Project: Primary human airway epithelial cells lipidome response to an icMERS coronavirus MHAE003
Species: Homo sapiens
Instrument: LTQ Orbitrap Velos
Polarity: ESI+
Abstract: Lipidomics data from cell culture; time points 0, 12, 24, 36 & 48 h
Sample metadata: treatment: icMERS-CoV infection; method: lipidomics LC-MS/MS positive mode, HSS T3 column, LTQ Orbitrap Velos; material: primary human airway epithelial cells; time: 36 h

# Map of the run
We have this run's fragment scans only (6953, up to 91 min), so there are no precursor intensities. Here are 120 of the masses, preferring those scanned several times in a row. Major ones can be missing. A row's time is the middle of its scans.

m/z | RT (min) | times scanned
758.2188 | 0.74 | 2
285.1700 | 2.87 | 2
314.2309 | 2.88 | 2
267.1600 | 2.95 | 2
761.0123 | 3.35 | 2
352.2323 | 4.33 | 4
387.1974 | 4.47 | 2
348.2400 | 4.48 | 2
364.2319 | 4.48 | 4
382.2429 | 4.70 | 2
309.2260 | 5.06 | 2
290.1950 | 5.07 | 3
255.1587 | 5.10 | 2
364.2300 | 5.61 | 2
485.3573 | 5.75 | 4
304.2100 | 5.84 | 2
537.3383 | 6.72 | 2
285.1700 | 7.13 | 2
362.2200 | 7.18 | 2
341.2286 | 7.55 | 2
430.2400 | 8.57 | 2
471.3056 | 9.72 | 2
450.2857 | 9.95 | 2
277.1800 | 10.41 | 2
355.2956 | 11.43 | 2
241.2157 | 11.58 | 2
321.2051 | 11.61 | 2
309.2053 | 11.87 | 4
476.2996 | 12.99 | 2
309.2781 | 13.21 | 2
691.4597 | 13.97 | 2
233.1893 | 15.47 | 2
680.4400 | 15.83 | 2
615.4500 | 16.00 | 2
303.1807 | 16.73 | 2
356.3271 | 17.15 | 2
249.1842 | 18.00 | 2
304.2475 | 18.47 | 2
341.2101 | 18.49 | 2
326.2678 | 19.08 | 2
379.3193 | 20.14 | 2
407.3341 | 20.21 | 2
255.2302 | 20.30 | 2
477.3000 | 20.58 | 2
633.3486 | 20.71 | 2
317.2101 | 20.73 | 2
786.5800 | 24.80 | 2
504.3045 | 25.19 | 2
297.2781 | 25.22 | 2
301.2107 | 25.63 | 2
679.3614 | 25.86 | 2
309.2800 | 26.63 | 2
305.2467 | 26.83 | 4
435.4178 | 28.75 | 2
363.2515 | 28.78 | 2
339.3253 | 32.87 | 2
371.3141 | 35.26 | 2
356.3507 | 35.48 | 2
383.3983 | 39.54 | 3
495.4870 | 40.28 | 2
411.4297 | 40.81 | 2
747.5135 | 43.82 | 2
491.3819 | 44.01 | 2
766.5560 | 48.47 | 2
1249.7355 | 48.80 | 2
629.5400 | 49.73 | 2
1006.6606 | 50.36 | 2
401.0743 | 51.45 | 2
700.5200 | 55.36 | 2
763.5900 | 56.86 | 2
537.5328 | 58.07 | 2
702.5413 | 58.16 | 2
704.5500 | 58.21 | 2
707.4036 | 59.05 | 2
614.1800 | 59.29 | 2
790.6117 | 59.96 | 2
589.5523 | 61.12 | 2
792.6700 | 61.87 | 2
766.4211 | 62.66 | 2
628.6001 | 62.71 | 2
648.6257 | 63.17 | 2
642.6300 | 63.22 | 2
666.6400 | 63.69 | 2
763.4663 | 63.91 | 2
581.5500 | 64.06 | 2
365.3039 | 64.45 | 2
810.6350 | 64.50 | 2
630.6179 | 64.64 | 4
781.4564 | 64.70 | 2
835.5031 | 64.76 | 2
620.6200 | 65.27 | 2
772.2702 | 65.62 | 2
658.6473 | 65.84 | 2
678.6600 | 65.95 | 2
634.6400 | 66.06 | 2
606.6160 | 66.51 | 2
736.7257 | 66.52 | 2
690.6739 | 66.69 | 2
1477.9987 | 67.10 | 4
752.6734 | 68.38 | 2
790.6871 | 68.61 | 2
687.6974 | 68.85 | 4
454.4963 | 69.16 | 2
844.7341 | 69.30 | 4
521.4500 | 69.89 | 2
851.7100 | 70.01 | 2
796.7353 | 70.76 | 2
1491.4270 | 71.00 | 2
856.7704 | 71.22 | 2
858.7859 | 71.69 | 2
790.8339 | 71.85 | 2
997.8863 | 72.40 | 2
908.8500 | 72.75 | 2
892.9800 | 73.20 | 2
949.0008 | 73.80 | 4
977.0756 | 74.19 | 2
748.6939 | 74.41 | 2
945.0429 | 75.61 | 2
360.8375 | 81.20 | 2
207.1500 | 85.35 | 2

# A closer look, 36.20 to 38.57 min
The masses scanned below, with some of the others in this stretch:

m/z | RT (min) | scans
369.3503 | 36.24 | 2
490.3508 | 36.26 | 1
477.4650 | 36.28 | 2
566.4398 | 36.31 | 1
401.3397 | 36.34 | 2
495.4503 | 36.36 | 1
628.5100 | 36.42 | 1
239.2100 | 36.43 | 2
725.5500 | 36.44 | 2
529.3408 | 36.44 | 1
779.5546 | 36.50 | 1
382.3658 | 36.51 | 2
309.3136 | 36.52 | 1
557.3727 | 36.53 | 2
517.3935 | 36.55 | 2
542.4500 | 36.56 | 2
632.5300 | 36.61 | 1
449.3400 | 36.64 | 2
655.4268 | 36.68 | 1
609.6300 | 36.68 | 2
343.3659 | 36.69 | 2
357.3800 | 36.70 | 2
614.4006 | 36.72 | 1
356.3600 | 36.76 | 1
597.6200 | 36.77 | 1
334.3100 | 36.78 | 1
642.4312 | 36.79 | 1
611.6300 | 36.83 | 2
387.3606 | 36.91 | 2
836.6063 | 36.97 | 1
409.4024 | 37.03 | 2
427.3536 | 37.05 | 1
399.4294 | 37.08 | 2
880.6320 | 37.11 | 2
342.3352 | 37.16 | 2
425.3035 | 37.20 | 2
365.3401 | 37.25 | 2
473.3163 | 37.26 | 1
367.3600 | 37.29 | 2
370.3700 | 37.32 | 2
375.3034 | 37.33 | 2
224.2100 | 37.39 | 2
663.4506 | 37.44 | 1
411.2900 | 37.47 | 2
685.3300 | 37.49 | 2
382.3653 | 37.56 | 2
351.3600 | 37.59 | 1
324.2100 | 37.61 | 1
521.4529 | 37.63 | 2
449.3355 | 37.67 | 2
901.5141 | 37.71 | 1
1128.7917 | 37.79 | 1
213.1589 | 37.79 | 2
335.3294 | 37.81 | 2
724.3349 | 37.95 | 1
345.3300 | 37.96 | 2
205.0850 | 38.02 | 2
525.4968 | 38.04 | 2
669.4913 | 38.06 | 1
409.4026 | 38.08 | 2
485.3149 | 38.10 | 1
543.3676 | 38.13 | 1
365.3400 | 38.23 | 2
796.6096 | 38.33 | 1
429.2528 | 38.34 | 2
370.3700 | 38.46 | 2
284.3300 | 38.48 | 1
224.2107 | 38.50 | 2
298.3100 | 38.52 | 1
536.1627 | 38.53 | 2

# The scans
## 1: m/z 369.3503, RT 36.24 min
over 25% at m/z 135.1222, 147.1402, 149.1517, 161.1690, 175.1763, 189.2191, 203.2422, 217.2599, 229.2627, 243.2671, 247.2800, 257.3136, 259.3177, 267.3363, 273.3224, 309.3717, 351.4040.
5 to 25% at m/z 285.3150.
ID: The ion is C27H45+. A better scan would help confirm this. Much of the strong signal is not assigned to this ion.

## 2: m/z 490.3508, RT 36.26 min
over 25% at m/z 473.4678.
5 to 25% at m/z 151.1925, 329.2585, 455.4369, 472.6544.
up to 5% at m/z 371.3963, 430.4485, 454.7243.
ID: Tentative composition C29H48NO5+. A better scan would help confirm this. Much of the strong signal is not assigned to this ion.

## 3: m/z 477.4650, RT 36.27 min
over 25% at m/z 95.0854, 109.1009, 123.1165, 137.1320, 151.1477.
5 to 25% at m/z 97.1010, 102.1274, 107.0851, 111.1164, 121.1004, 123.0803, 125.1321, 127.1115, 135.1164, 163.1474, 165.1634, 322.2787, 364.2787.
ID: Tentative composition C32H61O2+. Estimated probability 0.59.
Peaks:
95.0854 C7H11+
97.1010 C7H13+
107.0851 C8H11+
109.1009 C8H13+
111.1164 C8H15+
121.1004 C9H13+
123.0803 C8H11O+
123.1165 C9H15+
125.1321 C9H17+
127.1115 C8H15O+
135.1164 C10H15+
137.1320 C10H17+
151.1477 C11H19+
163.1474 C12H19+
165.1634 C12H21+

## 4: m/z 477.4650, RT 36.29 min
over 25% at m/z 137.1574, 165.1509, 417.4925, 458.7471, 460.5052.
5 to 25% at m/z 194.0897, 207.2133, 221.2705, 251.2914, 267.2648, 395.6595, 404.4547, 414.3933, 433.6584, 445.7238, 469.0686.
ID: Tentative composition C32H61O2+. A better scan would help confirm this. Much of the strong signal is not assigned to this ion.

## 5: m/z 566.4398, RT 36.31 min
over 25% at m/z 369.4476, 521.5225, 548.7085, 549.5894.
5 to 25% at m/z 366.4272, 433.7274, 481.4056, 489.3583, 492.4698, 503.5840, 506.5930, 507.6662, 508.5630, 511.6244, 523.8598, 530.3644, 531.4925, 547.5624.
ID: Tentative composition C33H60NO6+. A better scan would help confirm this.

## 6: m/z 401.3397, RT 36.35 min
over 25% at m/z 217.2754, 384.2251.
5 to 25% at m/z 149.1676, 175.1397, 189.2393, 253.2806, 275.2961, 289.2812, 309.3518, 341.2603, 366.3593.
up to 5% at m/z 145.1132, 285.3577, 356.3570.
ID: The ion is C27H45O2+. A better scan would help confirm this. Much of the strong signal is not assigned to this ion.

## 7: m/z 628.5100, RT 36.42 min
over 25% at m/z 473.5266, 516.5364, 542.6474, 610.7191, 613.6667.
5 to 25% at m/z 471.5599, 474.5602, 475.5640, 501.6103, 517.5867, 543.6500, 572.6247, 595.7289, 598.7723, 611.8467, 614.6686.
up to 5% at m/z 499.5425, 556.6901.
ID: Reads as inorganic or metal-containing ion. Estimated probability 0.65.

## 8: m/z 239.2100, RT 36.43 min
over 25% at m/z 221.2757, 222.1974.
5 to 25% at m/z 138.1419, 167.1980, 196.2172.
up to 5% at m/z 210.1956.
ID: The ion is C14H27N2O+. A better scan would help confirm this. Much of the strong signal is not assigned to this ion.

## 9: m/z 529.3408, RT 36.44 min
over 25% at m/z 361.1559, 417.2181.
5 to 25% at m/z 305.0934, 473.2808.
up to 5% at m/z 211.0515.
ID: Tentative composition C32H50O4P+. Estimated probability 0.52.
Peaks:
305.0934 C16H18O4P+
361.1559 C20H26O4P+ (loss of C12H24)
417.2181 C24H34O4P+ (loss of C8H16)
473.2808 C28H42O4P+ (loss of C4H8)

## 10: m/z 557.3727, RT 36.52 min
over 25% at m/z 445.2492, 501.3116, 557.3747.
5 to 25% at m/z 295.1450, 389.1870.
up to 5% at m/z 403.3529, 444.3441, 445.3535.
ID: Losses from the precursor: C4H8 to 501.3116. Tentative formulas, best first: C26H58N2O6PS+, score 0.17.

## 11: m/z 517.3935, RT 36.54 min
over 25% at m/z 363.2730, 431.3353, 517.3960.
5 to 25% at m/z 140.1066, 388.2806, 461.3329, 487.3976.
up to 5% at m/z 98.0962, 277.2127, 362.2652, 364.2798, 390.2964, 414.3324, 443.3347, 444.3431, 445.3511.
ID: Small ions: 140.1066 C8H14NO+. Tentative formulas, best first: C26H53N4O6+, score 0.48.

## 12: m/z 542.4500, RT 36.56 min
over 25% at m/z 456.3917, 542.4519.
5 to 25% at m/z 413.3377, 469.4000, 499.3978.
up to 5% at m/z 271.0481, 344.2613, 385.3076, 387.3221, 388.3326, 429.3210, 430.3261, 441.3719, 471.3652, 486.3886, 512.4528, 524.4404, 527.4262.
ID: Tentative formulas, best first: C30H60N3O5+, score 0.11.

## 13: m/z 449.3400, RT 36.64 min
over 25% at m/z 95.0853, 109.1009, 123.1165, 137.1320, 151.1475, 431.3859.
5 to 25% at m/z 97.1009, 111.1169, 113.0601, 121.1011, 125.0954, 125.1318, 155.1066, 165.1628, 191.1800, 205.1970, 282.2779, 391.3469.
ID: Small ions: 165.1628 C12H21+, 155.1066 C9H15O2+, 151.1475 C11H19+, 137.1320 C10H17+, 125.1318 C9H17+, 123.1165 C9H15+, 121.1011 C9H13+, 113.0601 C6H9O2+, 111.1169 C8H15+, 109.1009 C8H13+, 97.1009 C7H13+, 95.0853 C7H11+.

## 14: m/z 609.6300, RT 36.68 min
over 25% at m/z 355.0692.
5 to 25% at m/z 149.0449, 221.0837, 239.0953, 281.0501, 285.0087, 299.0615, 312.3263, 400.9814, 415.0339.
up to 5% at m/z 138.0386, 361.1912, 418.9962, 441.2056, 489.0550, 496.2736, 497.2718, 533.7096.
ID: Reads as siloxane background ion. Estimated probability 0.95.

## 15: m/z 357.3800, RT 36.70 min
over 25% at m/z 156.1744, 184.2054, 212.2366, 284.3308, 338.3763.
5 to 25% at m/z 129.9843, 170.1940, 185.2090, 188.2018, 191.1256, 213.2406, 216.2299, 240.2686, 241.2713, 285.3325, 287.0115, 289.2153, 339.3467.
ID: Tentative composition C22H49N2O+. Estimated probability 0.51.
Peaks:
156.1744 C10H22N+
184.2054 C12H26N+ (loss of C10H23NO)
212.2366 C14H30N+ (loss of C8H19NO)
240.2686 C16H34N+ (loss of C6H15NO)
284.3308 C19H42N+ (loss of C3H7NO)

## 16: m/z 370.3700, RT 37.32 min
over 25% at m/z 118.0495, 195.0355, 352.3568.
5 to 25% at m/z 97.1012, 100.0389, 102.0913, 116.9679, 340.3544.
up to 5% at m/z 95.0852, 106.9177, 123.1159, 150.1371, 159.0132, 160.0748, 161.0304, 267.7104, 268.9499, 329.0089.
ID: Small ions: 118.0495 C4H8NO3+, 102.0913 C5H12NO+, 100.0389 C4H6NO2+, 97.1012 C7H13+.

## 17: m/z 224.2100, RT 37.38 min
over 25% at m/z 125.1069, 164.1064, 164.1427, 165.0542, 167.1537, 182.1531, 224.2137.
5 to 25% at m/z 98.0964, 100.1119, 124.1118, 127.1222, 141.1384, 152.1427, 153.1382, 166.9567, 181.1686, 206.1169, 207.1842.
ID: Tentative composition C13H26N3+. This spectrum alone may not be enough to confirm it. Estimated probability 0.77.
Peaks:
98.0964 C6H12N+ (loss of C7H14N2)
100.1119 C6H14N+ (loss of C7H12N2)
124.1118 C8H14N+ (loss of C5H12N2)
125.1069 C7H13N2+ (loss of C6H13N)
127.1222 C7H15N2+ (loss of C6H11N)
141.1384 C8H17N2+ (loss of C5H9N)
152.1427 C10H18N+ (loss of C3H8N2)
153.1382 C9H17N2+ (loss of C4H9N)
164.1427 C11H18N+ (loss of C2H8N2)
167.1537 C10H19N2+ (loss of C3H7N)
181.1686 C11H21N2+ (loss of C2H5N)
207.1842 C13H23N2+ (loss of NH3)
224.2137 C13H26N3+ precursor

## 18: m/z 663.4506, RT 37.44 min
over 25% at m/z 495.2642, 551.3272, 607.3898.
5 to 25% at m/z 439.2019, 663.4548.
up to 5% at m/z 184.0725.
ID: [M+H]+ of C42H63O4P, probably Tris(2,4-di-tert-butylphenyl)phosphate, CC(C)(C)c1ccc(OP(=O)(Oc2ccc(C(C)(C)C)cc2C(C)(C)C)Oc2ccc(C(C)(C)C)cc2C(C)(C)C)c(C(C)(C)C)c1. Estimated probability 0.80. Likely class: Organic phosphoric acids and derivatives.
Candidates for C42H63O4P [M+H]+, with the chance of each:
Tris(2,4-di-tert-butylphenyl)phosphate, CC(C)(C)c1ccc(OP(=O)(Oc2ccc(C(C)(C)C)cc2C(C)(C)C)Oc2ccc(C(C)(C)C)cc2C(C)(C)C)c(C(C)(C)C)c1 (0.80)
tris(3,5-ditert-butylphenyl) phosphate, CC(C)(C)c1cc(OP(=O)(Oc2cc(C(C)(C)C)cc(C(C)(C)C)c2)Oc2cc(C(C)(C)C)cc(C(C)(C)C)c2)cc(C(C)(C)C)c1 (0.04)
not listed (0.16)
Peaks:
439.2019 C26H32O4P+
495.2642 C30H40O4P+ (loss of C12H24)
551.3272 C34H48O4P+ (loss of C8H16)
607.3898 C38H56O4P+ (loss of C4H8)
663.4548 C42H64O4P+ precursor

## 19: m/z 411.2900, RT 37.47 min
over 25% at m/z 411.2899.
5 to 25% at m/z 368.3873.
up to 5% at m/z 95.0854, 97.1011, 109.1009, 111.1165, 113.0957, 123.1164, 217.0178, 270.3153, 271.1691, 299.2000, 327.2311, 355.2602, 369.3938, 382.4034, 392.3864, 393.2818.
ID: Small ions: 123.1164 C9H15+, 113.0957 C7H13O+, 111.1165 C8H15+, 109.1009 C8H13+, 97.1011 C7H13+, 95.0854 C7H11+.

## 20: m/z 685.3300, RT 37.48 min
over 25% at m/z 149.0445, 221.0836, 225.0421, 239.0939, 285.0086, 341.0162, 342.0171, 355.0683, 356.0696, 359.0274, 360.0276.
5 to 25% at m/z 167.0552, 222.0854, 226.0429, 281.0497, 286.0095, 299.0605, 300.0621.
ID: Unassigned.

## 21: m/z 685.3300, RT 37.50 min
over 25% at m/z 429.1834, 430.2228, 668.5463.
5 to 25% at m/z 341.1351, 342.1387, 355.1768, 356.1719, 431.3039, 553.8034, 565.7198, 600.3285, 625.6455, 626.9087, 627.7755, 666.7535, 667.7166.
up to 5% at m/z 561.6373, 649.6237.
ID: Reads as siloxane background ion. A better scan would help confirm this. Estimated probability 0.93.

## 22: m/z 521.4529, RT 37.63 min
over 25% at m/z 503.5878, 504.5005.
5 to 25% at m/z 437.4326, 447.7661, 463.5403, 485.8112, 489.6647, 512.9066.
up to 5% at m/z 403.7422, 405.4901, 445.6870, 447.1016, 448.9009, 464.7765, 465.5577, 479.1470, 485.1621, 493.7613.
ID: The ion is C33H61O4+. A better scan would help confirm this.

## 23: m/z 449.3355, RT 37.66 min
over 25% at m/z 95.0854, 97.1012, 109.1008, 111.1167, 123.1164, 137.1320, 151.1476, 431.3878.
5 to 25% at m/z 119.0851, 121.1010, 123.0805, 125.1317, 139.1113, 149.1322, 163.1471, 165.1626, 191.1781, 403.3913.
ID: Small ions: 163.1471 C12H19+, 151.1476 C11H19+, 149.1322 C11H17+, 139.1113 C9H15O+, 137.1320 C10H17+, 125.1317 C9H17+, 123.1164 C9H15+, 123.0805 C8H11O+, 121.1010 C9H13+, 119.0851 C9H11+, 111.1167 C8H15+, 109.1008 C8H13+, 97.1012 C7H13+, 95.0854 C7H11+.

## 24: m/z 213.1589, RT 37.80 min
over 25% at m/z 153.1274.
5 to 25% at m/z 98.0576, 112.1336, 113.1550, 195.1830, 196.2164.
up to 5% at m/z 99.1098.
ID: Tentative composition C11H21N2O2+. Estimated probability 0.84.
Peaks:
153.1274 C10H17O+ (loss of CH4N2O)

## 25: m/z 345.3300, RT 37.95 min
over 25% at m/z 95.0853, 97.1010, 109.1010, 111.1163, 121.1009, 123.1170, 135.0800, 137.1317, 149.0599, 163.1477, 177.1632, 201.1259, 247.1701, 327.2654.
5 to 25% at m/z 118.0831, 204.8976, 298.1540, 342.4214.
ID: Small ions: 137.1317 C10H17+, 135.0800 C9H11O+, 123.1170 C9H15+, 121.1009 C9H13+, 111.1163 C8H15+, 109.1010 C8H13+, 97.1010 C7H13+, 95.0853 C7H11+.

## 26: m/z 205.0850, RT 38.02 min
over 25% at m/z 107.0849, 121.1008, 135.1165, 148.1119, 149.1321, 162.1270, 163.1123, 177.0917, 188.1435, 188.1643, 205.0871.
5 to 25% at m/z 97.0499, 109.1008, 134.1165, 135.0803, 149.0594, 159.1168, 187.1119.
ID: Tentative composition C12H13O3+. A better scan would help confirm this.

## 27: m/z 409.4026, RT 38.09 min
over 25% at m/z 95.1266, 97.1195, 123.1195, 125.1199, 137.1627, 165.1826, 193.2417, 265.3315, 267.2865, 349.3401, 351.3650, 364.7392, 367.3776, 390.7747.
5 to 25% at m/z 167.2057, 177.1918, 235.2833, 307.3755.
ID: The ion is C27H53O2+. A better scan would help confirm this. Much of the strong signal is not assigned to this ion.

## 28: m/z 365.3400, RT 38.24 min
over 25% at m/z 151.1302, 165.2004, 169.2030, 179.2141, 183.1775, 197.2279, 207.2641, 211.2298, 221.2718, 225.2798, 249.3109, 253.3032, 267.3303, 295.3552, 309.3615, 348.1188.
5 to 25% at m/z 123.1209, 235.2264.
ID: The ion is C24H45O2+. A better scan would help confirm this. Much of the strong signal is not assigned to this ion.

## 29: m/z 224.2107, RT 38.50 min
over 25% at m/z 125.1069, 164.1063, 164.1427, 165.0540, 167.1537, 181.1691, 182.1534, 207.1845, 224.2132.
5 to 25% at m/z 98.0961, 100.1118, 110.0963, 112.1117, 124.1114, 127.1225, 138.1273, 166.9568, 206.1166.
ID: Ion C13H26N3+, likely [M+H]+ of C13H25N3; structure open. A better scan would help confirm this. Estimated probability 0.79.
Peaks:
98.0961 C6H12N+ (loss of C7H14N2)
100.1118 C6H14N+ (loss of C7H12N2)
110.0963 C7H12N+ (loss of C6H14N2)
112.1117 C7H14N+ (loss of C6H12N2)
124.1114 C8H14N+ (loss of C5H12N2)
125.1069 C7H13N2+ (loss of C6H13N)
127.1225 C7H15N2+ (loss of C6H11N)
138.1273 C9H16N+ (loss of C4H10N2)
164.1427 C11H18N+ (loss of C2H8N2)
167.1537 C10H19N2+ (loss of C3H7N)
181.1691 C11H21N2+ (loss of C2H5N)
207.1845 C13H23N2+ (loss of NH3)
224.2132 C13H26N3+ precursor

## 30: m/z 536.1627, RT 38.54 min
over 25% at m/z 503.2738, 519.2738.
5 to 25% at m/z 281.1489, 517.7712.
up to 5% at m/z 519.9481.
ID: Reads as siloxane background ion. A better scan would help confirm this. Estimated probability 0.93.

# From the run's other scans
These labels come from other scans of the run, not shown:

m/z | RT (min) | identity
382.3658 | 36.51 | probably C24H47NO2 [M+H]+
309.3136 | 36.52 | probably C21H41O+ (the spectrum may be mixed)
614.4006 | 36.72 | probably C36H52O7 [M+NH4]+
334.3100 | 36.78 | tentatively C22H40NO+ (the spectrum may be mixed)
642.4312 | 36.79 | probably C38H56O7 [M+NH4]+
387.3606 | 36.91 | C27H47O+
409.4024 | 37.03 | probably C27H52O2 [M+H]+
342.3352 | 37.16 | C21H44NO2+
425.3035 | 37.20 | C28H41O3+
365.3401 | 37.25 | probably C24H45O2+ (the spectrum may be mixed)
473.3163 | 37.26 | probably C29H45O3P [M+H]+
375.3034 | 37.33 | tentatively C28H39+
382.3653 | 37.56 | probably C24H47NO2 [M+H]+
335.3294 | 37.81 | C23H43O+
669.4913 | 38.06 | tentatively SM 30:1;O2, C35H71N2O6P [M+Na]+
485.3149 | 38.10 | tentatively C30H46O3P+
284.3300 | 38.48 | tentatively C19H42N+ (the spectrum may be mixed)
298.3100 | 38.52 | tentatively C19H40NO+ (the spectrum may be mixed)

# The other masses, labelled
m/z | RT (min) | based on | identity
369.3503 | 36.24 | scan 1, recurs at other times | probably C27H45+ (the spectrum may be mixed) (perhaps background, or a peak's tail)
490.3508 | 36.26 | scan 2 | tentatively C29H48NO5+ (the spectrum may be mixed)
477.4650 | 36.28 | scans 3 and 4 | tentatively C32H61O2+
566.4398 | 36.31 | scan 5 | tentatively C33H60NO6+
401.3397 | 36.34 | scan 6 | probably C27H45O2+ (the spectrum may be mixed)
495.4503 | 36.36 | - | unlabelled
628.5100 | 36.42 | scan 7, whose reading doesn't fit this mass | unlabelled
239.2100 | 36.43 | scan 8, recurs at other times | probably C14H27N2O+ (the spectrum may be mixed) (perhaps background, or a peak's tail)
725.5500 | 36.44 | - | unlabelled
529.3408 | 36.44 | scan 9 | tentatively C32H50O4P+
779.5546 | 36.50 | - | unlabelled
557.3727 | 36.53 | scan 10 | unlabelled
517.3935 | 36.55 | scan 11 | unlabelled
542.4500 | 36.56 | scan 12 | unlabelled
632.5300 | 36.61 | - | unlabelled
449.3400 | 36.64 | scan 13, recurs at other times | unlabelled (perhaps background, or a peak's tail)
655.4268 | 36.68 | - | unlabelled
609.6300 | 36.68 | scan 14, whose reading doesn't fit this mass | unlabelled
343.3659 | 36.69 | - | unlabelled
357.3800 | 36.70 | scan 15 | tentatively C22H49N2O+
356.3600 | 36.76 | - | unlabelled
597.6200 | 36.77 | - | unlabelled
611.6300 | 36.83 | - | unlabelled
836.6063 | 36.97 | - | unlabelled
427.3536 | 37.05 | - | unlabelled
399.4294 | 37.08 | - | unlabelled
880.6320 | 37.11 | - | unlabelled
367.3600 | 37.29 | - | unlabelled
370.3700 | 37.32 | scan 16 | unlabelled
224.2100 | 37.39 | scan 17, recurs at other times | tentatively C13H26N3+ (perhaps background, or a peak's tail)
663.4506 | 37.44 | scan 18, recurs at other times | likely Tris(2,4-di-tert-butylphenyl)phosphate, C42H63O4P [M+H]+, usually a lab contaminant (perhaps background, or a peak's tail)
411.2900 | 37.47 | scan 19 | unlabelled
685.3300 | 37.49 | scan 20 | unlabelled
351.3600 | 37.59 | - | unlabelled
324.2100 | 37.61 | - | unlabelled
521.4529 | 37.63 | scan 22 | probably C33H61O4+
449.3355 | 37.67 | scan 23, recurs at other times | unlabelled (perhaps background, or a peak's tail)
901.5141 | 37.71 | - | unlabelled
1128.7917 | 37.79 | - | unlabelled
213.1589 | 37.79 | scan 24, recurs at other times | tentatively C11H21N2O2+ (perhaps background, or a peak's tail)
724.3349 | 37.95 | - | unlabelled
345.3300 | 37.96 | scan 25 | unlabelled
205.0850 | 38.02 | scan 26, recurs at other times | tentatively C12H13O3+ (perhaps background, or a peak's tail)
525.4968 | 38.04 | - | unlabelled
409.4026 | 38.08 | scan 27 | probably C27H53O2+ (the spectrum may be mixed)
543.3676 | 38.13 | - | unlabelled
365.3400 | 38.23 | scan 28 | probably C24H45O2+ (the spectrum may be mixed)
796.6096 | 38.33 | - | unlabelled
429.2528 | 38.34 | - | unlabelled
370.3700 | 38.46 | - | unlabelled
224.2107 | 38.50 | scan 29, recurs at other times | probably C13H25N3 [M+H]+ (perhaps background, or a peak's tail)
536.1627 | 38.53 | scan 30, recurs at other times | probably a siloxane background ion (perhaps background, or a peak's tail)